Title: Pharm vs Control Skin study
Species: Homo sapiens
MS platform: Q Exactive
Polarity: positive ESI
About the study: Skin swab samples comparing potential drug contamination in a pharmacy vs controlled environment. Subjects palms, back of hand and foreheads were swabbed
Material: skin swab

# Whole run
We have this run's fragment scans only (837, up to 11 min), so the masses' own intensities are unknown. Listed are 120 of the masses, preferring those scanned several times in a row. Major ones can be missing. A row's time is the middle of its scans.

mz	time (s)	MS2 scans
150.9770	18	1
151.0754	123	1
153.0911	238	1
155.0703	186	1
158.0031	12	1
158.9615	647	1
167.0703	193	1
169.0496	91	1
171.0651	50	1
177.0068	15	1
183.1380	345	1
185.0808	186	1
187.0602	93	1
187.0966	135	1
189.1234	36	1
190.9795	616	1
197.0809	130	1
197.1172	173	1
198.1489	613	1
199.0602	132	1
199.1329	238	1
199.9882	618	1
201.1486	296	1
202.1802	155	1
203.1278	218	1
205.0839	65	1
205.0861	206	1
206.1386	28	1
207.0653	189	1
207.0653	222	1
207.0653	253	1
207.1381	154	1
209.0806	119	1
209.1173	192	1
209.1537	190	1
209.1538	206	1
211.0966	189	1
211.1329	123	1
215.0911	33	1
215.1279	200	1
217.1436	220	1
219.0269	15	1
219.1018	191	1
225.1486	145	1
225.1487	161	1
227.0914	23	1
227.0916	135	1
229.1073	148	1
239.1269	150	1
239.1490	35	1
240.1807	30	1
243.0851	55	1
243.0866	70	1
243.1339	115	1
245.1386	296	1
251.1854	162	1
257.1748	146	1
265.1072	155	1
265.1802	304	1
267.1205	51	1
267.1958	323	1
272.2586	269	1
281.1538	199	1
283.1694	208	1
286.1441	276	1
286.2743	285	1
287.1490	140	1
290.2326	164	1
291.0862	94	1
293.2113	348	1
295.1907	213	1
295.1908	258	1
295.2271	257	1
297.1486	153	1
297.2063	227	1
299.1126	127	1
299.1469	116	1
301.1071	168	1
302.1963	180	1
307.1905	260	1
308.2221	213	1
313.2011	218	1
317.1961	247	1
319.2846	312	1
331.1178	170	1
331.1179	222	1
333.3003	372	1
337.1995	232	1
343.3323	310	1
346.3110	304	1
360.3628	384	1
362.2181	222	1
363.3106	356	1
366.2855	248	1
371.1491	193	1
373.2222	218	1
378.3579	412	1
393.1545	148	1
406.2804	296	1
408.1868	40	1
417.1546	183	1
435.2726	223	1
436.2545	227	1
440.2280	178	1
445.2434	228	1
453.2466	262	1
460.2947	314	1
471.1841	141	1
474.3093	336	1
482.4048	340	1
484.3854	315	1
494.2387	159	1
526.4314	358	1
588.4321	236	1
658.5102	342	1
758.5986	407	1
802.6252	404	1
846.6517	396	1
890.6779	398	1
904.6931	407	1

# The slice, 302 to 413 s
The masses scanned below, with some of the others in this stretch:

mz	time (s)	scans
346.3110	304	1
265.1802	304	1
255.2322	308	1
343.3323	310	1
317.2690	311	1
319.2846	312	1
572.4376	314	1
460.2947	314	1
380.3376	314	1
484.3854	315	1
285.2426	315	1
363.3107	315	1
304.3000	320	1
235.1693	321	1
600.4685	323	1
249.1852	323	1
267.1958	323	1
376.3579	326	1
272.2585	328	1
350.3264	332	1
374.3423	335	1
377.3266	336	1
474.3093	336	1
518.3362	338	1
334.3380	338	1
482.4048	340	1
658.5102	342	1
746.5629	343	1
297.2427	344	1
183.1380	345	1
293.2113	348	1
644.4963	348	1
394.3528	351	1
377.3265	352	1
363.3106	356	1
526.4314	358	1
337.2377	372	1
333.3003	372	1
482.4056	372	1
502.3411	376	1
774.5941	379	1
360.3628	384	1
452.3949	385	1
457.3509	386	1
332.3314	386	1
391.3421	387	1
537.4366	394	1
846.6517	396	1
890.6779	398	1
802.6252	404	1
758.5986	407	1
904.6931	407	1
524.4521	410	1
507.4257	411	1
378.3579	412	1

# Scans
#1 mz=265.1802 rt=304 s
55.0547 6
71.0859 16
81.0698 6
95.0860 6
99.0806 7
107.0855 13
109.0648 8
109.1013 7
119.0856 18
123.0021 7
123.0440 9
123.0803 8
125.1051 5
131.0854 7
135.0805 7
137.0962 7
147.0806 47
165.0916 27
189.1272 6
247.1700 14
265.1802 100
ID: The ion is C16H25O3+.
Peaks: 265.1802 precursor; 247.1700 C16H23O2+ (loss of H2O); 189.1272 C13H17O+ (loss of C3H8O2); 165.0916 C10H13O2+; 147.0806 C10H11O+; 137.0962 C9H13O+; 135.0805 C9H11O+; 131.0854 C10H11+; 123.0803 C8H11O+; 123.0440 C7H7O2+; 119.0856 C9H11+; 109.1013 C8H13+; 109.0648 C7H9O+; 107.0855 C8H11+; 99.0806 C6H11O+; 95.0860 C7H11+; 81.0698 C6H9+; 71.0859 C5H11+; 55.0547 C4H7+

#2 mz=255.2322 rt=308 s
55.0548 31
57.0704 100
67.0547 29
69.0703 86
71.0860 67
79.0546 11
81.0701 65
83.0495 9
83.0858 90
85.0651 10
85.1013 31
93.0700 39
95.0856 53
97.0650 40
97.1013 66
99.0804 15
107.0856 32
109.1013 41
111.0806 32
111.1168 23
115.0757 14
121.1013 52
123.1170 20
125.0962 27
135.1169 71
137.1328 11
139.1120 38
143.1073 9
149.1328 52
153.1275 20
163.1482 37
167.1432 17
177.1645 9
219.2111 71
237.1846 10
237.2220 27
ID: The ion is C16H31O2+. Likely class: Fatty Acyls.
Peaks: 237.2220 C16H29O+ (loss of H2O); 219.2111 C16H27+ (loss of 2 H2O); 177.1645 C13H21+; 167.1432 C11H19O+ (loss of C5H12O); 153.1275 C10H17O+; 143.1073 C8H15O2+; 139.1120 C9H15O+; 137.1328 C10H17+; 135.1169 C10H15+; 125.0962 C8H13O+; 123.1170 C9H15+; 121.1013 C9H13+; 115.0757 C6H11O2+; 111.1168 C8H15+; 111.0806 C7H11O+; 109.1013 C8H13+; 107.0856 C8H11+; 99.0804 C6H11O+; 97.1013 C7H13+; 97.0650 C6H9O+; 95.0856 C7H11+; 93.0700 C7H9+; 85.1013 C6H13+; 85.0651 C5H9O+; 83.0858 C6H11+; 83.0495 C5H7O+; 81.0701 C6H9+; 79.0546 C6H7+; 71.0860 C5H11+; 69.0703 C5H9+; 67.0547 C5H7+; 57.0704 C4H9+; 55.0548 C4H7+

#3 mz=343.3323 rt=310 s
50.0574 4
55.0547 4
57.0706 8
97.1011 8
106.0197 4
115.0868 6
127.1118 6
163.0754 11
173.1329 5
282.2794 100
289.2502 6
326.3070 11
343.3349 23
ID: C20H43N2O2+; most likely C20H42N2O2 as [M+H]+. No structure assigned.
Peaks: 343.3349 precursor; 282.2794 C18H36NO+ (loss of C2H7NO); 173.1329 C13H17+; 127.1118 C8H15O+; 115.0868 C5H11N2O+; 97.1011 C7H13+; 57.0706 C4H9+; 55.0547 C4H7+
Candidates for C20H42N2O2 [M+H]+, with the chance of each: 0.09 N-(2-aminoethyl)-12-hydroxyoctadecanamide, CCCCCCC(O)CCCCCCCCCCC(=O)NCCN; 0.07 N-[2-(2-hydroxyethylamino)ethyl]hexadecanamide, CCCCCCCCCCCCCCCC(=O)NCCNCCO; 0.04 N-[2-(2-aminoethoxy)ethyl]hexadecanamide, CCCCCCCCCCCCCCCC(=O)NCCOCCN; 0.80 none of these

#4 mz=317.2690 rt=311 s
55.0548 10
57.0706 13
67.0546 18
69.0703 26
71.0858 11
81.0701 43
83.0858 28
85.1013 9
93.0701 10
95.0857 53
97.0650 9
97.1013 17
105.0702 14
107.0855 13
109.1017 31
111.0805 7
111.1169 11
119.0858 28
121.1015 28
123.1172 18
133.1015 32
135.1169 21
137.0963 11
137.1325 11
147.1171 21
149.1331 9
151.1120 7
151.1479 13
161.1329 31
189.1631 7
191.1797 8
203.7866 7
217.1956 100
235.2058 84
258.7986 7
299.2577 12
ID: C18H37O4+; most likely C18H36O4 as [M+H]+. No structure assigned. Likely class: Fatty Acyls.
Peaks: 299.2577 C18H35O3+ (loss of H2O); 235.2058 C16H27O+; 217.1956 C16H25+; 161.1329 C12H17+; 151.1479 C11H19+; 151.1120 C10H15O+; 149.1331 C11H17+; 147.1171 C11H15+; 137.1325 C10H17+; 137.0963 C9H13O+; 135.1169 C10H15+; 133.1015 C10H13+; 123.1172 C9H15+; 121.1015 C9H13+; 119.0858 C9H11+; 111.1169 C8H15+; 111.0805 C7H11O+; 109.1017 C8H13+; 107.0855 C8H11+; 105.0702 C8H9+; 97.1013 C7H13+; 97.0650 C6H9O+; 95.0857 C7H11+; 93.0701 C7H9+; 85.1013 C6H13+; 83.0858 C6H11+; 81.0701 C6H9+; 71.0858 C5H11+; 69.0703 C5H9+; 67.0546 C5H7+; 57.0706 C4H9+; 55.0548 C4H7+

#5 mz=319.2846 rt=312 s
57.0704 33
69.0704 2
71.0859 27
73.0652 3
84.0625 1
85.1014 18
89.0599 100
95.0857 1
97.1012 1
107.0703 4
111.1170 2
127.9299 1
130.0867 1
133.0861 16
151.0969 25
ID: [M+H]+, C18H38O4, C(CCCCCCCCCCC)OCCOCCOCCO, Triethylene Glycol Monododecyl Ether [level 2] The spectrum does not place double bonds or branches.
Peaks: 151.0969 C6H15O4+; 107.0703 C4H11O3+; 97.1012 C7H13+; 85.1014 C6H13+; 73.0652 C4H9O+; 71.0859 C5H11+; 57.0704 C4H9+

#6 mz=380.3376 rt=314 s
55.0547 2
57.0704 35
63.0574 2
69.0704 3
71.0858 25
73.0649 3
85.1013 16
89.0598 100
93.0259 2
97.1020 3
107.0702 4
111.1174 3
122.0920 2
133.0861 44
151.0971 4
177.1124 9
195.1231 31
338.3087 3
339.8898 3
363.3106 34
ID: Likely 3,6,9,12-Tetraoxatetracosan-1-ol, CCCCCCCCCCCCOCCOCCOCCOCCO or a close isomer (C20H42O5, [M+NH4]+). Likely class: Organooxygen compounds.
Peaks: 363.3106 C20H43O5+ (loss of NH3); 195.1231 C8H19O5+; 151.0971 C6H15O4+; 85.1013 C6H13+; 71.0858 C5H11+; 57.0704 C4H9+

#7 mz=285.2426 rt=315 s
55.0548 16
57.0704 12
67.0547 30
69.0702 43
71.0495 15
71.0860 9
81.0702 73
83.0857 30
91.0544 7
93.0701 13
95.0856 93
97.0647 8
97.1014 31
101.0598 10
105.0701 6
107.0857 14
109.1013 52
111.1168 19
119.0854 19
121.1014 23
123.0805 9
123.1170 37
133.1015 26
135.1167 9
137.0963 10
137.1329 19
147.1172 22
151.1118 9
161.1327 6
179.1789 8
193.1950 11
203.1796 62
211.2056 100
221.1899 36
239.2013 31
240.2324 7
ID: C17H33O3+; most likely C17H32O3 as [M+H]+. No structure assigned.
Peaks: 239.2013 C15H27O2+ (loss of C2H6O); 221.1899 C15H25O+; 211.2056 C14H27O+ (loss of C3H6O2); 203.1796 C15H23+; 193.1950 C14H25+ (loss of C3H8O3); 179.1789 C13H23+; 151.1118 C10H15O+; 147.1172 C11H15+; 137.1329 C10H17+; 137.0963 C9H13O+; 135.1167 C10H15+; 133.1015 C10H13+; 123.1170 C9H15+; 123.0805 C8H11O+; 121.1014 C9H13+; 119.0854 C9H11+; 111.1168 C8H15+; 109.1013 C8H13+; 107.0857 C8H11+; 105.0701 C8H9+; 101.0598 C5H9O2+; 97.1014 C7H13+; 97.0647 C6H9O+; 95.0856 C7H11+; 93.0701 C7H9+; 91.0544 C7H7+; 83.0857 C6H11+; 81.0702 C6H9+; 71.0860 C5H11+; 71.0495 C4H7O+; 69.0702 C5H9+; 67.0547 C5H7+; 57.0704 C4H9+; 55.0548 C4H7+

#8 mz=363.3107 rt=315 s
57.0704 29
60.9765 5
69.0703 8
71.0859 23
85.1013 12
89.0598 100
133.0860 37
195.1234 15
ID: Comes out with scan 6, and together they fit one molecule, C20H42O5, as [M+NH4]+ there and [M+H]+ here. C20H42O5, [M+H]+: 3,6,9,12-Tetraoxatetracosan-1-ol or an isomer (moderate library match). CCCCCCCCCCCCOCCOCCOCCOCCO The spectrum does not place double bonds or branches.
Peaks: 195.1234 C8H19O5+; 85.1013 C6H13+; 71.0859 C5H11+; 69.0703 C5H9+; 57.0704 C4H9+

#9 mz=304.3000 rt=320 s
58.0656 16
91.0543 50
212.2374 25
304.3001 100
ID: Benzododecinium, CCCCCCCCCCCC[N+](C)(C)Cc1ccccc1 or a close isomer (C21H38N, [M]+). Likely class: Benzene and substituted derivatives.
Peaks: 304.3001 precursor; 212.2374 C14H30N+ (loss of C7H8); 91.0543 C7H7+; 58.0656 C3H8N+

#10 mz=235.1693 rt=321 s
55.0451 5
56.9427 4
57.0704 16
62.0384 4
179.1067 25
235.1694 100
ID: C15H23O2+; most likely C15H22O2 as [M+H]+. No structure assigned.
Peaks: 235.1694 precursor; 179.1067 C11H15O2+ (loss of C4H8); 57.0704 C4H9+

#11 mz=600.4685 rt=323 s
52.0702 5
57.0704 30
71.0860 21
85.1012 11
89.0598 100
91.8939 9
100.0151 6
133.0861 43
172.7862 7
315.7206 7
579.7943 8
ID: Tentative: Polidocanol (C30H62O10, [M+NH4]+), CCCCCCCCCCCCOCCOCCOCCOCCOCCOCCOCCOCCOCCO, or a close isomer. Chain, branch and double-bond positions are not determined. (Organooxygen compounds).
Peaks: 133.0861 C6H13O3+; 89.0598 C4H9O2+; 85.1012 C6H13+; 71.0860 C5H11+; 57.0704 C4H9+

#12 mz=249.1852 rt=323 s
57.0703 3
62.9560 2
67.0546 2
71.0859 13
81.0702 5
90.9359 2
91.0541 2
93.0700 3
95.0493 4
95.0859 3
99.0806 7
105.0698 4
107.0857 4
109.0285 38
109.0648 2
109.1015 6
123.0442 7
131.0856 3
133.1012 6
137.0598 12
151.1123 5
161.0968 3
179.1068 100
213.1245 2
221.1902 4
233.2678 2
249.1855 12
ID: The ion is C16H25O2+.
Peaks: 249.1855 precursor; 179.1068 C11H15O2+ (loss of C5H10); 151.1123 C10H15O+ (loss of C6H10O); 137.0598 C8H9O2+; 133.1012 C10H13+; 123.0442 C7H7O2+; 109.1015 C8H13+; 109.0285 C6H5O2+; 105.0698 C8H9+; 99.0806 C6H11O+; 95.0493 C6H7O+; 81.0702 C6H9+; 71.0859 C5H11+
Candidates for C16H24O2 [M+H]+, with the chance of each: 0.26 2,5-bis(2-methylbutan-2-yl)cyclohexa-2,5-diene-1,4-dione, CCC(C)(C)C1=CC(=O)C(C(C)(C)CC)=CC1=O; 0.12 11-hydroxyhexadeca-7,9-diyn-6-one, CCCCCC(=O)C#CC#CC(O)CCCCC; 0.62 none of these

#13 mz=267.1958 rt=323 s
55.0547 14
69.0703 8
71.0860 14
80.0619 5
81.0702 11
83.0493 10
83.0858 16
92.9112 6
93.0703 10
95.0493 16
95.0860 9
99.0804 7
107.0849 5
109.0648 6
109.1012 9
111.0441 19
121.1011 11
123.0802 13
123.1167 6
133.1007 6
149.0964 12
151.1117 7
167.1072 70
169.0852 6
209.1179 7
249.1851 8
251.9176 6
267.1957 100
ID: The ion is C16H27O3+.
Peaks: 267.1957 precursor; 249.1851 C16H25O2+ (loss of H2O); 209.1179 C12H17O3+ (loss of C4H10); 169.0852 C9H13O3+ (loss of C7H14); 167.1072 C10H15O2+; 151.1117 C10H15O+; 149.0964 C10H13O+; 133.1007 C10H13+; 123.1167 C9H15+; 123.0802 C8H11O+; 121.1011 C9H13+; 111.0441 C6H7O2+; 109.1012 C8H13+; 109.0648 C7H9O+; 107.0849 C8H11+; 99.0804 C6H11O+; 95.0860 C7H11+; 95.0493 C6H7O+; 93.0703 C7H9+; 83.0858 C6H11+; 83.0493 C5H7O+; 81.0702 C6H9+; 71.0860 C5H11+; 69.0703 C5H9+; 55.0547 C4H7+

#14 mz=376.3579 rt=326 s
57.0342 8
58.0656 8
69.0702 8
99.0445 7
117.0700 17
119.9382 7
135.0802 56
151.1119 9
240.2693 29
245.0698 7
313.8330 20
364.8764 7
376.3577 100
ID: C25H46NO+; most likely C25H46NO as [M]+. No structure assigned. Likely class: Benzene and substituted derivatives.
Peaks: 376.3577 precursor; 240.2693 C16H34N+; 151.1119 C10H15O+; 135.0802 C9H11O+; 117.0700 C9H9+; 69.0702 C5H9+; 58.0656 C3H8N+; 57.0342 C3H5O+
Candidates for C25H46NO [M]+, with the chance of each: 0.23 CCCCCCCCCCCCCC[N+](C)(C)C(C)C(O)c1ccccc1 (in silico); 0.77 none of these

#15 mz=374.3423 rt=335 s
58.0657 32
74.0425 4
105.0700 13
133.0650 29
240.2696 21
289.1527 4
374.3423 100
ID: C25H44NO+; most likely C25H44NO as [M]+. No structure assigned.
Peaks: 374.3423 precursor; 240.2696 C16H34N+; 133.0650 C9H9O+; 105.0700 C8H9+; 58.0657 C3H8N+
Candidates for C25H44NO [M]+, with the chance of each: 0.17 CCCCCCCCCCCCCC[N+](C)(C)Cc1ccc(C(C)=O)cc1 (in silico); 0.83 none of these

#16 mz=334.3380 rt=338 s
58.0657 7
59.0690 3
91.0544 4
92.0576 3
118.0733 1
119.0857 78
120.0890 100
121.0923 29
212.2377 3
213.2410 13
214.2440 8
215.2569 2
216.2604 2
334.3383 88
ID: The ion is C23H42N+. The selected precursor is its M+2 isotope peak.

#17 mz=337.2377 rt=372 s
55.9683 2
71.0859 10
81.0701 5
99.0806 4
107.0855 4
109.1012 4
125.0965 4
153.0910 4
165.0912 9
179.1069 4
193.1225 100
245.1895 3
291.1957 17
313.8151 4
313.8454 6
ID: The ion is C20H33O4+. Likely class: Fatty Acyls.
Peaks: 291.1957 C18H27O3+ (loss of C2H6O); 193.1225 C12H17O2+; 179.1069 C11H15O2+; 165.0912 C10H13O2+; 125.0965 C8H13O+; 109.1012 C8H13+; 99.0806 C6H11O+; 81.0701 C6H9+; 71.0859 C5H11+

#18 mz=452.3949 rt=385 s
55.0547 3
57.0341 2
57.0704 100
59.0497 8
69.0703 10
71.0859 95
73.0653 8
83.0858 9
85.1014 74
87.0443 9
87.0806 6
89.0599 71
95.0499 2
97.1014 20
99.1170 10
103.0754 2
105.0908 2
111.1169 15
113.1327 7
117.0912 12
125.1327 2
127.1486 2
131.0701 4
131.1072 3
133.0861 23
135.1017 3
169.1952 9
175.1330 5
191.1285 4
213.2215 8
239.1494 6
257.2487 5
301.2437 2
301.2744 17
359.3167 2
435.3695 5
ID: [M+NH4]+ of C24H50O6; a weak lead is CCCCCCCCCCCCCCOCCOCCOCCOCCOCCO or something close to it. Likely class: Organooxygen compounds.
Peaks: 435.3695 C24H51O6+ (loss of NH3); 239.1494 C10H23O6+; 213.2215 C14H29O+; 191.1285 C9H19O4+; 175.1330 C9H19O3+; 169.1952 C12H25+; 131.0701 C6H11O3+; 117.0912 C6H13O2+; 113.1327 C8H17+; 111.1169 C8H15+; 99.1170 C7H15+; 97.1014 C7H13+; 87.0806 C5H11O+; 87.0443 C4H7O2+; 85.1014 C6H13+; 83.0858 C6H11+; 73.0653 C4H9O+; 71.0859 C5H11+; 69.0703 C5H9+; 59.0497 C3H7O+; 57.0704 C4H9+
Candidates for C24H50O6 [M+NH4]+, with the chance of each: 0.35 CCCCCCCCCCCCCCOCCOCCOCCOCCOCCO; 0.65 none of these

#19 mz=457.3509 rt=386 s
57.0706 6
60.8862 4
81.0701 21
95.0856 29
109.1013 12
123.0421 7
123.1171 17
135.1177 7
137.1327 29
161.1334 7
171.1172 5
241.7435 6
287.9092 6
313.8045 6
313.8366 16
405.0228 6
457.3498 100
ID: Appears at about the same time as scan 18, and together they fit one molecule, C24H50O6, as [M+NH4]+ there and [M+Na]+ here. [M+Na]+ of C24H50O6; a weak lead is CCCCCCCCCCCCCCOCCOCCOCCOCCOCCO or something close to it. Likely class: Organooxygen compounds. This ion alone may not settle the call.
Peaks: 457.3498 precursor; 171.1172 C13H15+; 161.1334 C12H17+; 137.1327 C10H17+; 135.1177 C10H15+; 123.1171 C9H15+; 109.1013 C8H13+; 95.0856 C7H11+; 81.0701 C6H9+; 57.0706 C4H9+

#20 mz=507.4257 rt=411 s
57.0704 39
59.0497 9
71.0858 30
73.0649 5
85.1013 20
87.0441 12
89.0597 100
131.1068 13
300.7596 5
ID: [M+H]+ of C28H58O7; a weak lead is CCCCCCCCCCCCOCCOCCOCCOCCOCCOCCOCCCC or something close to it. Likely class: Organooxygen compounds.
Peaks: 131.1068 C7H15O2+; 87.0441 C4H7O2+; 85.1013 C6H13+; 73.0649 C4H9O+; 71.0858 C5H11+; 59.0497 C3H7O+; 57.0704 C4H9+

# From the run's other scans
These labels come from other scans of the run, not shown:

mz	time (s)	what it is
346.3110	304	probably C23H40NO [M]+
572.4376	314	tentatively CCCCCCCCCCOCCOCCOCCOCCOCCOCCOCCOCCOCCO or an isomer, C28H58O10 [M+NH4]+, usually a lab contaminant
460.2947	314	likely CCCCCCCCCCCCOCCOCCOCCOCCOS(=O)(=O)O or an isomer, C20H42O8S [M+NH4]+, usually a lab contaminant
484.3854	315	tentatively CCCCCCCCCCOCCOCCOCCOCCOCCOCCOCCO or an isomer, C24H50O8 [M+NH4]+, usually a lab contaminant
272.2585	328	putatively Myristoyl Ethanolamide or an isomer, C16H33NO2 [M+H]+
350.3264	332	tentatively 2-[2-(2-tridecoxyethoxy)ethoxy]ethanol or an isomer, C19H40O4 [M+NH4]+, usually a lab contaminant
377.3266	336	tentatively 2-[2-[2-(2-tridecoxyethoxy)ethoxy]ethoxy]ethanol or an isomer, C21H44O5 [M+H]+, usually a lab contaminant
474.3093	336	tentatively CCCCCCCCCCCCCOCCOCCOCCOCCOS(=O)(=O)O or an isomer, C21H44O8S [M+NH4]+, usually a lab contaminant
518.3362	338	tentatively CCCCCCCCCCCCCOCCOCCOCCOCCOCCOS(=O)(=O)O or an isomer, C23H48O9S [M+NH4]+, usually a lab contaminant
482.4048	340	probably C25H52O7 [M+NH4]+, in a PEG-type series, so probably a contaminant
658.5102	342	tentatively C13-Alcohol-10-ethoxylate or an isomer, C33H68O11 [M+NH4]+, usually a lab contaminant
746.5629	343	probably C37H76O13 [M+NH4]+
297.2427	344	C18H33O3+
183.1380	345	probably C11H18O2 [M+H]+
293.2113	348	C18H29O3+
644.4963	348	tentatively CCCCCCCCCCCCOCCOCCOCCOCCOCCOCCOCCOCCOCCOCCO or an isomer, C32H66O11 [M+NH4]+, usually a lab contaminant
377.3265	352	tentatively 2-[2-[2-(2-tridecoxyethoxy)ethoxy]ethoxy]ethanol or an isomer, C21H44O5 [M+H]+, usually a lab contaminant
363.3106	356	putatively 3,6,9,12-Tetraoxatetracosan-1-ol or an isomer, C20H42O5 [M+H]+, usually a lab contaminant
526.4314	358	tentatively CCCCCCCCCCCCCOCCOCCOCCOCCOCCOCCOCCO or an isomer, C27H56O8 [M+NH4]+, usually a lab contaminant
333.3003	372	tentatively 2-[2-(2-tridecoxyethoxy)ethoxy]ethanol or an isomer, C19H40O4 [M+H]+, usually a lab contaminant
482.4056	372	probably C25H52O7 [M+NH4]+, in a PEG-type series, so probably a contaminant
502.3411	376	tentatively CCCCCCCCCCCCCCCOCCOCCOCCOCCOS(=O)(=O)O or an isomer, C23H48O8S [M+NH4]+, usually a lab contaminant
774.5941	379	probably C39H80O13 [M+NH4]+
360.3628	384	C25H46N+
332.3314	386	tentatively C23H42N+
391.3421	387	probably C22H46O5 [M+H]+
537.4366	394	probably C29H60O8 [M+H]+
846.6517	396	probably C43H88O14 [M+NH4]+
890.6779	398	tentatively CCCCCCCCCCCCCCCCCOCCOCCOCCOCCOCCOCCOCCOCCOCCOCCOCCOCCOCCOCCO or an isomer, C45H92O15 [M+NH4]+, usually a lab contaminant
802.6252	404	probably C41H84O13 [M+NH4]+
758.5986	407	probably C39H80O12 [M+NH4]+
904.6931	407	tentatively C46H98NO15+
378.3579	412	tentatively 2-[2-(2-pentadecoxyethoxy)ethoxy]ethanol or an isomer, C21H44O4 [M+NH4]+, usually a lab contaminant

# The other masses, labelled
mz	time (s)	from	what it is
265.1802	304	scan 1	C16H25O3+
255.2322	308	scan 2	C16H31O2+
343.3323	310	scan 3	probably C20H42N2O2 [M+H]+
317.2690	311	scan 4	probably C18H36O4 [M+H]+
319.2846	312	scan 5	putatively Triethylene Glycol Monododecyl Ether or an isomer, C18H38O4 [M+H]+, usually a lab contaminant
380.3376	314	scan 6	likely 3,6,9,12-Tetraoxatetracosan-1-ol or an isomer, C20H42O5 [M+NH4]+, usually a lab contaminant
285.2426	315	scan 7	probably C17H32O3 [M+H]+
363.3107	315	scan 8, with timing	probably [M+H]+ of the molecule that gives 380.3376 (likely 3,6,9,12-Tetraoxatetracosan-1-ol or an isomer), usually a lab contaminant
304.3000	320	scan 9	Benzododecinium or an isomer, C21H38N [M]+, usually a lab contaminant
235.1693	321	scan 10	probably C15H22O2 [M+H]+
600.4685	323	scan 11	tentatively Polidocanol or an isomer, C30H62O10 [M+NH4]+, usually a lab contaminant
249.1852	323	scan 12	C16H25O2+
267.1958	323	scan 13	C16H27O3+
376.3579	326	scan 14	probably C25H46NO [M]+
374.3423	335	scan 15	probably C25H44NO [M]+
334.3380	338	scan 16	perhaps an isotope peak of C23H42N+
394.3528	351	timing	probably [M+NH4]+ of the molecule that gives 377.3265 (C21H44O5), usually a lab contaminant
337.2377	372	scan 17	C20H33O4+
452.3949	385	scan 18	tentatively CCCCCCCCCCCCCCOCCOCCOCCOCCOCCO or an isomer, C24H50O6 [M+NH4]+, usually a lab contaminant
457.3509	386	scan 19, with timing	probably [M+Na]+ of the molecule that gives 452.3949 (tentatively CCCCCCCCCCCCCCOCCOCCOCCOCCOCCO or an isomer), usually a lab contaminant
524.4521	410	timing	probably [M+NH4]+ of the molecule that gives 507.4257 (tentatively CCCCCCCCCCCCOCCOCCOCCOCCOCCOCCOCCCC or an isomer), usually a lab contaminant
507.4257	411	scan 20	tentatively CCCCCCCCCCCCOCCOCCOCCOCCOCCOCCOCCCC or an isomer, C28H58O7 [M+H]+, usually a lab contaminant

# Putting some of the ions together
- At 314 s, 2 masses probably come from one molecule, likely 3,6,9,12-Tetraoxatetracosan-1-ol or an isomer (C20H42O5), usually a lab contaminant: 380.3376 [M+NH4]+ and 363.3107 [M+H]+.
- At 352 s, 2 masses probably come from one molecule, tentatively 2-[2-[2-(2-tridecoxyethoxy)ethoxy]ethoxy]ethanol or an isomer (C21H44O5), usually a lab contaminant: 377.3265 [M+H]+ and 394.3528 [M+NH4]+.
- At 385 s, 2 masses probably come from one molecule, tentatively CCCCCCCCCCCCCCOCCOCCOCCOCCOCCO or an isomer (C24H50O6), usually a lab contaminant: 452.3949 [M+NH4]+ and 457.3509 [M+Na]+.
- At 411 s, 2 masses probably come from one molecule, tentatively CCCCCCCCCCCCOCCOCCOCCOCCOCCOCCOCCCC or an isomer (C28H58O7), usually a lab contaminant: 507.4257 [M+H]+ and 524.4521 [M+NH4]+.